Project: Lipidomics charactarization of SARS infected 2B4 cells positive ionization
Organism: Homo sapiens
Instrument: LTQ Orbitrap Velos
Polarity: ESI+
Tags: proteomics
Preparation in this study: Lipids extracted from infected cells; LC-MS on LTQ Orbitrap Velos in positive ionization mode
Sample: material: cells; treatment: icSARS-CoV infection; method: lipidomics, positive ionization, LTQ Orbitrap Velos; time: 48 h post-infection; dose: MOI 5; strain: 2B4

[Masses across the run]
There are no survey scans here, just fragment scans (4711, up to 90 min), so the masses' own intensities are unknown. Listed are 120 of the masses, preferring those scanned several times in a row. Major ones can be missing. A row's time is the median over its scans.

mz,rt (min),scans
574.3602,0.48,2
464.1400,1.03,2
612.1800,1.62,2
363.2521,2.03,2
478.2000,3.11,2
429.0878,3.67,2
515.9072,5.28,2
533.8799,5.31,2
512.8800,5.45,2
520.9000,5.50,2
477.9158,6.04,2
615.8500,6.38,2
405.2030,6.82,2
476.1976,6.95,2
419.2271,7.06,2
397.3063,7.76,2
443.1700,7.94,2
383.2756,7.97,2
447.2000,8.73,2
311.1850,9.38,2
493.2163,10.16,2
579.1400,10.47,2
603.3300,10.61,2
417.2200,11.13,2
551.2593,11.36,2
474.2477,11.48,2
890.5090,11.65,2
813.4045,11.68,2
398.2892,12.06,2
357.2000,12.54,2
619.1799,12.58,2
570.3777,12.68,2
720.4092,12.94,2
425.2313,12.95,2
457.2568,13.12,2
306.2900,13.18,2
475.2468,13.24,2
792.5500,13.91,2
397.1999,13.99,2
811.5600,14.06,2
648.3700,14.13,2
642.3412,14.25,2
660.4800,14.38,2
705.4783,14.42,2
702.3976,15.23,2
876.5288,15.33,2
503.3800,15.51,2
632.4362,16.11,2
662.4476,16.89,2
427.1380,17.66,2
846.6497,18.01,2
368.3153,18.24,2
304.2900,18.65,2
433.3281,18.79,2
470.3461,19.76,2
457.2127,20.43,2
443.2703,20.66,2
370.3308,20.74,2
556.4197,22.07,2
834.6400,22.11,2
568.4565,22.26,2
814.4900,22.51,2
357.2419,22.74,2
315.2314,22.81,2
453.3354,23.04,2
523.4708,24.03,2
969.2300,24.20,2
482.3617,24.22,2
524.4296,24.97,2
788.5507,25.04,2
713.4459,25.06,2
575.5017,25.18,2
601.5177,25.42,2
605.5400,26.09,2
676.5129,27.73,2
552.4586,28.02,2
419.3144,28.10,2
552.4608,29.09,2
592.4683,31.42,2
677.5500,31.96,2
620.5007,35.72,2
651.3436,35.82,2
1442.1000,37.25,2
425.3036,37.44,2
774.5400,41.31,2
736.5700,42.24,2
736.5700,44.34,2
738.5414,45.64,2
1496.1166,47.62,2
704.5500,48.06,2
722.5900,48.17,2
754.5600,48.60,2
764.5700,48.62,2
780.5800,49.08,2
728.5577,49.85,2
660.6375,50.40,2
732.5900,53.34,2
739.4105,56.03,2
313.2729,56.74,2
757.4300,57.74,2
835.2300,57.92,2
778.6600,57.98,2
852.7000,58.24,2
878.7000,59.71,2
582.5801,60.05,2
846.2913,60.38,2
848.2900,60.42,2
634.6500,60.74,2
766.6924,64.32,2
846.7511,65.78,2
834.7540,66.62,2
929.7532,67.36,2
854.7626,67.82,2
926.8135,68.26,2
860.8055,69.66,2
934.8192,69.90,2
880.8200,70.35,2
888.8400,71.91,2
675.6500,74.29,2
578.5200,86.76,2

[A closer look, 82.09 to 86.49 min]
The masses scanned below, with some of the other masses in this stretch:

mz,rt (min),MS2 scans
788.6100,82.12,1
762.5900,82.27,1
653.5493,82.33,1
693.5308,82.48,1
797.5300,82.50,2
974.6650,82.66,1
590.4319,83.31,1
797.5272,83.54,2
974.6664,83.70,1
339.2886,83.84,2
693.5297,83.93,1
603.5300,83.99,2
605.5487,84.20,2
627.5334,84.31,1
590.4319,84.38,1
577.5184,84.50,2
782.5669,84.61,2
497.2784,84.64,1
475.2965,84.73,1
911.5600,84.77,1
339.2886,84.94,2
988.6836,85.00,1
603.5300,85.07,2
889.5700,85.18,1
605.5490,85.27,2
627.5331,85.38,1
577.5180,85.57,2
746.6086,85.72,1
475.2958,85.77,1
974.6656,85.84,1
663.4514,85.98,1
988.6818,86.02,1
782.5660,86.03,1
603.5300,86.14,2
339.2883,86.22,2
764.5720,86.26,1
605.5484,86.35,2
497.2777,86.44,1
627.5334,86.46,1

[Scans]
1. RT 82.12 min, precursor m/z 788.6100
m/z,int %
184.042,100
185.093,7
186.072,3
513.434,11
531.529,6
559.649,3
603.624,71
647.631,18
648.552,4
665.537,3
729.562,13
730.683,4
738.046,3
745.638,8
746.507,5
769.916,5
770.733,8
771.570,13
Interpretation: Ion formula probably C44H87NO8P+. This scan alone may not settle the call.

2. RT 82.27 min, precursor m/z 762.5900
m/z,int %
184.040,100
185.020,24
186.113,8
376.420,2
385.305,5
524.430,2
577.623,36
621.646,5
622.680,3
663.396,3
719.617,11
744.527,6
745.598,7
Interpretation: Ion formula probably C44H81N3O5P+. Another ion of the same compound would help confirm this. Estimated probability 0.66.

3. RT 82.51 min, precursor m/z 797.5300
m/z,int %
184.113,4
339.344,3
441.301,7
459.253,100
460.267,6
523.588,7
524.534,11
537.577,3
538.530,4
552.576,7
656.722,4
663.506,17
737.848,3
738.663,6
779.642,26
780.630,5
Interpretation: Ion formula probably C42H79NaO10P+. This scan alone may not settle the call.

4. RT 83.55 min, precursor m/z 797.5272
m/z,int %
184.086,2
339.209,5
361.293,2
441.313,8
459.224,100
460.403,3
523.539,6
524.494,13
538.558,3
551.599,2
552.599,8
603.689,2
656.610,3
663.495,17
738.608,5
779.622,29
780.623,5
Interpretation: Ion formula probably C42H79NaO10P+. This scan alone may not settle the call.

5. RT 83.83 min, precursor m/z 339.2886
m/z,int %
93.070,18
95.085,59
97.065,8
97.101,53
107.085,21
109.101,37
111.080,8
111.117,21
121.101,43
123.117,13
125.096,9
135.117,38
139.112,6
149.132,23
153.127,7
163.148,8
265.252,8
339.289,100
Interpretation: Composition C21H39O3+; not identified further. Estimated probability 1.00.
Assigned peaks:
339.289 precursor
265.252 C18H33O+ loss of C3H6O2
163.148 C12H19+
153.127 C10H17O+
149.132 C11H17+
139.112 C9H15O+
135.117 C10H15+
125.096 C8H13O+
123.117 C9H15+
121.101 C9H13+
111.117 C8H15+
111.080 C7H11O+
109.101 C8H13+
107.085 C8H11+
97.101 C7H13+
97.065 C6H9O+
95.085 C7H11+
93.070 C7H9+

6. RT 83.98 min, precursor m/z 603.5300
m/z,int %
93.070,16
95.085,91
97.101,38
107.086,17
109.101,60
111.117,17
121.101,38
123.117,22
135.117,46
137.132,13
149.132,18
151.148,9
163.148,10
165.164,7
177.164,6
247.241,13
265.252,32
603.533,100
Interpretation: Likely formula C39H72O5 ([M+H-H2O]+, ion C39H71O4+). Estimated probability 0.95. Class: Glycerolipids.
Assigned peaks:
603.533 precursor
265.252 C18H33O+
247.241 C18H31+
177.164 C13H21+
165.164 C12H21+
163.148 C12H19+
151.148 C11H19+
149.132 C11H17+
137.132 C10H17+
135.117 C10H15+
123.117 C9H15+
121.101 C9H13+
111.117 C8H15+
109.101 C8H13+
107.086 C8H11+
97.101 C7H13+
95.085 C7H11+
93.070 C7H9+

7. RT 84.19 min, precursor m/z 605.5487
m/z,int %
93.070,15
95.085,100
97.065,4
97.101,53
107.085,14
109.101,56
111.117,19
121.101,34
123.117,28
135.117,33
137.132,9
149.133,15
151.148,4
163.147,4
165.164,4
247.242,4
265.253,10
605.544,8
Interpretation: Likely formula C39H74O5 ([M+H-H2O]+, ion C39H73O4+). Estimated probability 0.93. Class: Glycerolipids.
Assigned peaks:
605.544 precursor
265.253 C18H33O+
149.133 C11H17+
137.132 C10H17+
135.117 C10H15+
123.117 C9H15+
121.101 C9H13+
111.117 C8H15+
109.101 C8H13+
107.085 C8H11+
97.101 C7H13+
97.065 C6H9O+
95.085 C7H11+
93.070 C7H9+

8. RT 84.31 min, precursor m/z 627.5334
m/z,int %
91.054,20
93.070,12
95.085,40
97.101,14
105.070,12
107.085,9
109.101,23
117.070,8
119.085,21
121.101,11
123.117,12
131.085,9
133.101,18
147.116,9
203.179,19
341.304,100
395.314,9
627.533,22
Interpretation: Likely formula C41H72O5 ([M+H-H2O]+, ion C41H71O4+). Estimated probability 0.95. Class: Glycerolipids.
Assigned peaks:
627.533 precursor
395.314 C24H43O4+
341.304 C21H41O3+
203.179 C15H23+
147.116 C11H15+
133.101 C10H13+
131.085 C10H11+
123.117 C9H15+
121.101 C9H13+
119.085 C9H11+
117.070 C9H9+
109.101 C8H13+
107.085 C8H11+
105.070 C8H9+
97.101 C7H13+
95.085 C7H11+
93.070 C7H9+
91.054 C7H7+

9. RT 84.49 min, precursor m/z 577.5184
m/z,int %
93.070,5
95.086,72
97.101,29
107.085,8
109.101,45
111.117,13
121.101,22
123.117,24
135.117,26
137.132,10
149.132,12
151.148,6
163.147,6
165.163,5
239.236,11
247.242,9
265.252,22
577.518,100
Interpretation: Composition C37H69O4+; not identified further. Estimated probability 1.00.
Assigned peaks:
577.518 precursor
265.252 C18H33O+
247.242 C18H31+
239.236 C16H31O+
165.163 C12H21+
163.147 C12H19+
151.148 C11H19+
149.132 C11H17+
137.132 C10H17+
135.117 C10H15+
123.117 C9H15+
121.101 C9H13+
111.117 C8H15+
109.101 C8H13+
107.085 C8H11+
97.101 C7H13+
95.086 C7H11+
93.070 C7H9+

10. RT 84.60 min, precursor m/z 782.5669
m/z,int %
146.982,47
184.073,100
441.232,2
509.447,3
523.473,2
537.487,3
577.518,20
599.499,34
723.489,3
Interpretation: Composition C42H82NNaO8P+; not identified further. Estimated probability 0.97. Class: Glycerophospholipids.
Assigned peaks:
599.499 C37H68NaO4+
146.982 C2H5NaO4P+

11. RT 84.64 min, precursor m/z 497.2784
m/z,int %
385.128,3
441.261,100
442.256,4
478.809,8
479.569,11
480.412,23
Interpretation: Composition C28H43NaO4P+; not identified further. Another ion of the same compound would help confirm this. Some main peaks are unassigned, so the spectrum may be mixed.

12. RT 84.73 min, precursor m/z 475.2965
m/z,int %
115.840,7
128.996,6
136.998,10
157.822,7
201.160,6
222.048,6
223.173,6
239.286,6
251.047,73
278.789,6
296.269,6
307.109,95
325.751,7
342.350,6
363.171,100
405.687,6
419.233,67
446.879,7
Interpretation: Likely formula C28H43O4P ([M+H]+, ion C28H44O4P+). Estimated probability 0.97. Class: Organic phosphoric acids and derivatives.
Assigned peaks:
419.233 C24H36O4P+ loss of C4H8
363.171 C20H28O4P+
307.109 C16H20O4P+
251.047 C12H12O4P+
Chance of each structure for C28H43O4P [M+H]+:
0.35 bis(2,4-ditert-butylphenyl) hydrogen phosphate, CC(C)(C)c1ccc(OP(=O)(O)Oc2ccc(C(C)(C)C)cc2C(C)(C)C)c(C(C)(C)C)c1
0.65 not listed

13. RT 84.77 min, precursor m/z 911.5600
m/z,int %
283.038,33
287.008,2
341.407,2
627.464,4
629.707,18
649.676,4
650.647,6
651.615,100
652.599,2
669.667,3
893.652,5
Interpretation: Ion formula probably C47H85NaO13P+. This scan alone may not settle the call.

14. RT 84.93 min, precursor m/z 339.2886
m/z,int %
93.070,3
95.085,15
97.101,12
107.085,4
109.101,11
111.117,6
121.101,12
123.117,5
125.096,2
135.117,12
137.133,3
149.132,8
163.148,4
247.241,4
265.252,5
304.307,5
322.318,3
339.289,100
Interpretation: Composition C21H39O3+; not identified further. Estimated probability 1.00.
Assigned peaks:
339.289 precursor
265.252 C18H33O+ loss of C3H6O2
247.241 C18H31+ loss of C3H8O3
163.148 C12H19+
149.132 C11H17+
137.133 C10H17+
135.117 C10H15+
125.096 C8H13O+
123.117 C9H15+
121.101 C9H13+
111.117 C8H15+
109.101 C8H13+
107.085 C8H11+
97.101 C7H13+
95.085 C7H11+
93.070 C7H9+

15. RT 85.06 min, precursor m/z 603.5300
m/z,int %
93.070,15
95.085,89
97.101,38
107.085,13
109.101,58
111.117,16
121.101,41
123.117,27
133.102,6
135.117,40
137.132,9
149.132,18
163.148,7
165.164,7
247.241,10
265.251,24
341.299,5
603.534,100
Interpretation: Likely formula C39H72O5 ([M+H-H2O]+, ion C39H71O4+). Estimated probability 0.94. Class: Glycerolipids.
Assigned peaks:
603.534 precursor
265.251 C18H33O+
247.241 C18H31+
165.164 C12H21+
163.148 C12H19+
149.132 C11H17+
137.132 C10H17+
135.117 C10H15+
133.102 C10H13+
123.117 C9H15+
121.101 C9H13+
111.117 C8H15+
109.101 C8H13+
107.085 C8H11+
97.101 C7H13+
95.085 C7H11+
93.070 C7H9+

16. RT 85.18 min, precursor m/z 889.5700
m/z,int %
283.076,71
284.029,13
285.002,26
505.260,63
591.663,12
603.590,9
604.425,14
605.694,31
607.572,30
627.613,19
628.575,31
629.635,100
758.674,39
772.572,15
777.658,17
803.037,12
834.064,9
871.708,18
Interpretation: Ion formula probably C47H84O13P+. The selected precursor is its M+2 isotope peak.

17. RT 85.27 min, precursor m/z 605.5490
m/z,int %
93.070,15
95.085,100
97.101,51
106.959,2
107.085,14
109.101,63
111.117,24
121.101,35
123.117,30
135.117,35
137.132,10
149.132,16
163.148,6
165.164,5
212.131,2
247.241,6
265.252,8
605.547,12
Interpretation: Likely formula C39H74O5 ([M+H-H2O]+, ion C39H73O4+). Estimated probability 0.93. Class: Glycerolipids.
Assigned peaks:
605.547 precursor
265.252 C18H33O+
247.241 C18H31+
165.164 C12H21+
163.148 C12H19+
149.132 C11H17+
137.132 C10H17+
135.117 C10H15+
123.117 C9H15+
121.101 C9H13+
111.117 C8H15+
109.101 C8H13+
107.085 C8H11+
97.101 C7H13+
95.085 C7H11+
93.070 C7H9+

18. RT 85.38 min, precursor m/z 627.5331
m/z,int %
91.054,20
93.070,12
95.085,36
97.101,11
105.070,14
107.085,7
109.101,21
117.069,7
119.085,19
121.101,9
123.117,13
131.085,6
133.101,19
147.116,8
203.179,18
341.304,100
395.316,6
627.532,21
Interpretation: Likely formula C41H72O5 ([M+H-H2O]+, ion C41H71O4+). Estimated probability 0.95. Class: Glycerolipids.
Assigned peaks:
627.532 precursor
395.316 C24H43O4+
341.304 C21H41O3+
203.179 C15H23+
147.116 C11H15+
133.101 C10H13+
131.085 C10H11+
123.117 C9H15+
121.101 C9H13+
119.085 C9H11+
117.069 C9H9+
109.101 C8H13+
107.085 C8H11+
105.070 C8H9+
97.101 C7H13+
95.085 C7H11+
93.070 C7H9+
91.054 C7H7+

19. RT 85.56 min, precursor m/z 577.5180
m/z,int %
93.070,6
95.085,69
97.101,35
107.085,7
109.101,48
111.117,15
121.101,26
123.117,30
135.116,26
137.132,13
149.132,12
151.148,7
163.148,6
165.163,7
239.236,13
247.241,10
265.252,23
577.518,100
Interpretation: Composition C37H69O4+; not identified further. Estimated probability 1.00. Class: Glycerolipids.
Assigned peaks:
577.518 precursor
265.252 C18H33O+
247.241 C18H31+
239.236 C16H31O+
165.163 C12H21+
163.148 C12H19+
151.148 C11H19+
149.132 C11H17+
137.132 C10H17+
135.116 C10H15+
123.117 C9H15+
121.101 C9H13+
111.117 C8H15+
109.101 C8H13+
107.085 C8H11+
97.101 C7H13+
95.085 C7H11+
93.070 C7H9+

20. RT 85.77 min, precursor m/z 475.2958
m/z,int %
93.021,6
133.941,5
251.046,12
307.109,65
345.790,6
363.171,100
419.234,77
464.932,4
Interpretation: Likely formula C28H43O4P ([M+H]+, ion C28H44O4P+). Estimated probability 0.98. Class: Organic phosphoric acids and derivatives.
Assigned peaks:
419.234 C24H36O4P+ loss of C4H8
363.171 C20H28O4P+
307.109 C16H20O4P+
251.046 C12H12O4P+
Chance of each structure for C28H43O4P [M+H]+:
0.35 bis(2,4-ditert-butylphenyl) hydrogen phosphate, CC(C)(C)c1ccc(OP(=O)(O)Oc2ccc(C(C)(C)C)cc2C(C)(C)C)c(C(C)(C)C)c1
0.65 not listed

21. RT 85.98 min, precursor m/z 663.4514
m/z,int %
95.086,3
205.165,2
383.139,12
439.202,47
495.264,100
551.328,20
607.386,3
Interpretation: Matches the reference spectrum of Tris(2,4-di-tert-butylphenyl)phosphate. Formula C42H63O4P, ion [M+H]+, structure CC(C)(C)c1ccc(OP(=O)(Oc2ccc(C(C)(C)C)cc2C(C)(C)C)Oc2ccc(C(C)(C)C)cc2C(C)(C)C)c(C(C)(C)C)c1. (Organic acids and derivatives / Organic phosphoric acids and derivatives).
Assigned peaks:
551.328 C34H48O4P+
495.264 C30H40O4P+
439.202 C26H32O4P+
383.139 C22H24O4P+

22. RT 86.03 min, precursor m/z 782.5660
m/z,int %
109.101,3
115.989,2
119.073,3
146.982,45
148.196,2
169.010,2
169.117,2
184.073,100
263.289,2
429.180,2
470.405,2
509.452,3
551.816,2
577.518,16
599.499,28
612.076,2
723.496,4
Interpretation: Composition C42H82NNaO8P+; not identified further. Estimated probability 0.97. Class: Glycerophospholipids.
Assigned peaks:
723.496 C39H73NaO8P+ loss of C3H9N
599.499 C37H68NaO4+
146.982 C2H5NaO4P+

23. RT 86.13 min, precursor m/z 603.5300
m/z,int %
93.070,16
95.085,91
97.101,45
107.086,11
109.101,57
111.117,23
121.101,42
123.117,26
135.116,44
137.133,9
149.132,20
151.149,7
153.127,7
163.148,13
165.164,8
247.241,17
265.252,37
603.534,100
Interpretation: Likely formula C39H72O5 ([M+H-H2O]+, ion C39H71O4+). Estimated probability 0.95. Class: Glycerolipids.
Assigned peaks:
603.534 precursor
265.252 C18H33O+
247.241 C18H31+
165.164 C12H21+
163.148 C12H19+
153.127 C10H17O+
151.149 C11H19+
149.132 C11H17+
137.133 C10H17+
135.116 C10H15+
123.117 C9H15+
121.101 C9H13+
111.117 C8H15+
109.101 C8H13+
107.086 C8H11+
97.101 C7H13+
95.085 C7H11+
93.070 C7H9+

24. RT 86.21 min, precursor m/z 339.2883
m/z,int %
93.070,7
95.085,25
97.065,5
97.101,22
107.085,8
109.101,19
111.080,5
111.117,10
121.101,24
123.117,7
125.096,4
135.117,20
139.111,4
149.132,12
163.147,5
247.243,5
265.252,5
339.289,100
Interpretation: Composition C21H39O3+; not identified further. Estimated probability 1.00.
Assigned peaks:
339.289 precursor
265.252 C18H33O+ loss of C3H6O2
247.243 C18H31+ loss of C3H8O3
163.147 C12H19+
149.132 C11H17+
139.111 C9H15O+
135.117 C10H15+
125.096 C8H13O+
123.117 C9H15+
121.101 C9H13+
111.117 C8H15+
111.080 C7H11O+
109.101 C8H13+
107.085 C8H11+
97.101 C7H13+
97.065 C6H9O+
95.085 C7H11+
93.070 C7H9+

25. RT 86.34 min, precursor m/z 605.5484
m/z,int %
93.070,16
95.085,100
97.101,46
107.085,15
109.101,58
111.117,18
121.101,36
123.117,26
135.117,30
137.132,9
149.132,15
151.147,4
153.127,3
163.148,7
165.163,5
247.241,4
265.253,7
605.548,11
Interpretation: Likely formula C39H74O5 ([M+H-H2O]+, ion C39H73O4+). Estimated probability 0.94. Class: Glycerolipids.
Assigned peaks:
605.548 precursor
265.253 C18H33O+
165.163 C12H21+
163.148 C12H19+
151.147 C11H19+
149.132 C11H17+
137.132 C10H17+
135.117 C10H15+
123.117 C9H15+
121.101 C9H13+
111.117 C8H15+
109.101 C8H13+
107.085 C8H11+
97.101 C7H13+
95.085 C7H11+
93.070 C7H9+

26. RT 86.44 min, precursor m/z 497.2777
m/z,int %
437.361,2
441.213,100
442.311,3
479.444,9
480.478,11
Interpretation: Composition C28H43NaO4P+; not identified further. Another ion of the same compound would help confirm this.

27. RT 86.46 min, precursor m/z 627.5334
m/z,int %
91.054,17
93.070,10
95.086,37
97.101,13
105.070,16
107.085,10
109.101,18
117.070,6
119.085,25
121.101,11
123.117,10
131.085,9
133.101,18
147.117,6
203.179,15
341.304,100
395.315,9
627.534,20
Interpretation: Likely formula C41H72O5 ([M+H-H2O]+, ion C41H71O4+). Estimated probability 0.95. Class: Glycerolipids.
Assigned peaks:
627.534 precursor
395.315 C24H43O4+
341.304 C21H41O3+
203.179 C15H23+
147.117 C11H15+
133.101 C10H13+
131.085 C10H11+
123.117 C9H15+
121.101 C9H13+
119.085 C9H11+
117.070 C9H9+
109.101 C8H13+
107.085 C8H11+
105.070 C8H9+
97.101 C7H13+
95.086 C7H11+
93.070 C7H9+
91.054 C7H7+

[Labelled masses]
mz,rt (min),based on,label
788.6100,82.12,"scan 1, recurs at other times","tentatively C44H87NO8P+ (perhaps background, or a peak's tail)"
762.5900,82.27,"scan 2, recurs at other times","tentatively C44H81N3O5P+ (perhaps background, or a peak's tail)"
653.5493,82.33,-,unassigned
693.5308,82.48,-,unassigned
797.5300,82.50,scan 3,tentatively C42H79NaO10P+
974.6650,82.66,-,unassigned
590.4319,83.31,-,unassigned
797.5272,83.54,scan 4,tentatively C42H79NaO10P+
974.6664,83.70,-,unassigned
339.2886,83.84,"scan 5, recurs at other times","C21H39O3+ (perhaps background, or a peak's tail)"
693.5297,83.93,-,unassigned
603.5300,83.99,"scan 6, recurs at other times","probably C39H72O5 [M+H-H2O]+ (perhaps background, or a peak's tail)"
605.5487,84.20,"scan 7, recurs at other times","probably C39H74O5 [M+H-H2O]+ (perhaps background, or a peak's tail)"
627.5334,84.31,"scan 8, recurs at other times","probably C41H72O5 [M+H-H2O]+ (perhaps background, or a peak's tail)"
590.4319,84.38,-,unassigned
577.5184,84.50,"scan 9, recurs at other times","C37H69O4+ (perhaps background, or a peak's tail)"
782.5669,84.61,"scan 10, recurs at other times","C42H82NNaO8P+ (perhaps background, or a peak's tail)"
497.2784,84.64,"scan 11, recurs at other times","probably C28H43NaO4P+ (the spectrum may be mixed) (perhaps background, or a peak's tail)"
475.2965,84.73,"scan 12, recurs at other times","probably C28H43O4P [M+H]+ (perhaps background, or a peak's tail)"
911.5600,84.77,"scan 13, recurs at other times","tentatively C47H85NaO13P+ (perhaps background, or a peak's tail)"
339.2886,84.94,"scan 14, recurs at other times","C21H39O3+ (perhaps background, or a peak's tail)"
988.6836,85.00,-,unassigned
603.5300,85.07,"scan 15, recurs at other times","probably C39H72O5 [M+H-H2O]+ (perhaps background, or a peak's tail)"
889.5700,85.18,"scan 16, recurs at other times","perhaps an isotope peak of C47H84O13P+ (perhaps background, or a peak's tail)"
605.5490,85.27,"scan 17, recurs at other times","probably C39H74O5 [M+H-H2O]+ (perhaps background, or a peak's tail)"
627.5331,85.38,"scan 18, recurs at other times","probably C41H72O5 [M+H-H2O]+ (perhaps background, or a peak's tail)"
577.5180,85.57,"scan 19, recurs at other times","C37H69O4+ (perhaps background, or a peak's tail)"
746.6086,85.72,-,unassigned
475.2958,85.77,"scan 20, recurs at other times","probably C28H43O4P [M+H]+ (perhaps background, or a peak's tail)"
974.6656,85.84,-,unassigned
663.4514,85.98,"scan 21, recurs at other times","putatively Tris(2,4-di-tert-butylphenyl)phosphate, C42H63O4P [M+H]+, usually a lab contaminant (perhaps background, or a peak's tail)"
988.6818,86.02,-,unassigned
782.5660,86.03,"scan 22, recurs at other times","C42H82NNaO8P+ (perhaps background, or a peak's tail)"
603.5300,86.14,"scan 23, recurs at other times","probably C39H72O5 [M+H-H2O]+ (perhaps background, or a peak's tail)"
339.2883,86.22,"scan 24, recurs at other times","C21H39O3+ (perhaps background, or a peak's tail)"
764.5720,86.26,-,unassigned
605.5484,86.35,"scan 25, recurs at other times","probably C39H74O5 [M+H-H2O]+ (perhaps background, or a peak's tail)"
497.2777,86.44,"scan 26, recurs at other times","probably C28H43NaO4P+ (perhaps background, or a peak's tail)"
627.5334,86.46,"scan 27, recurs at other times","probably C41H72O5 [M+H-H2O]+ (perhaps background, or a peak's tail)"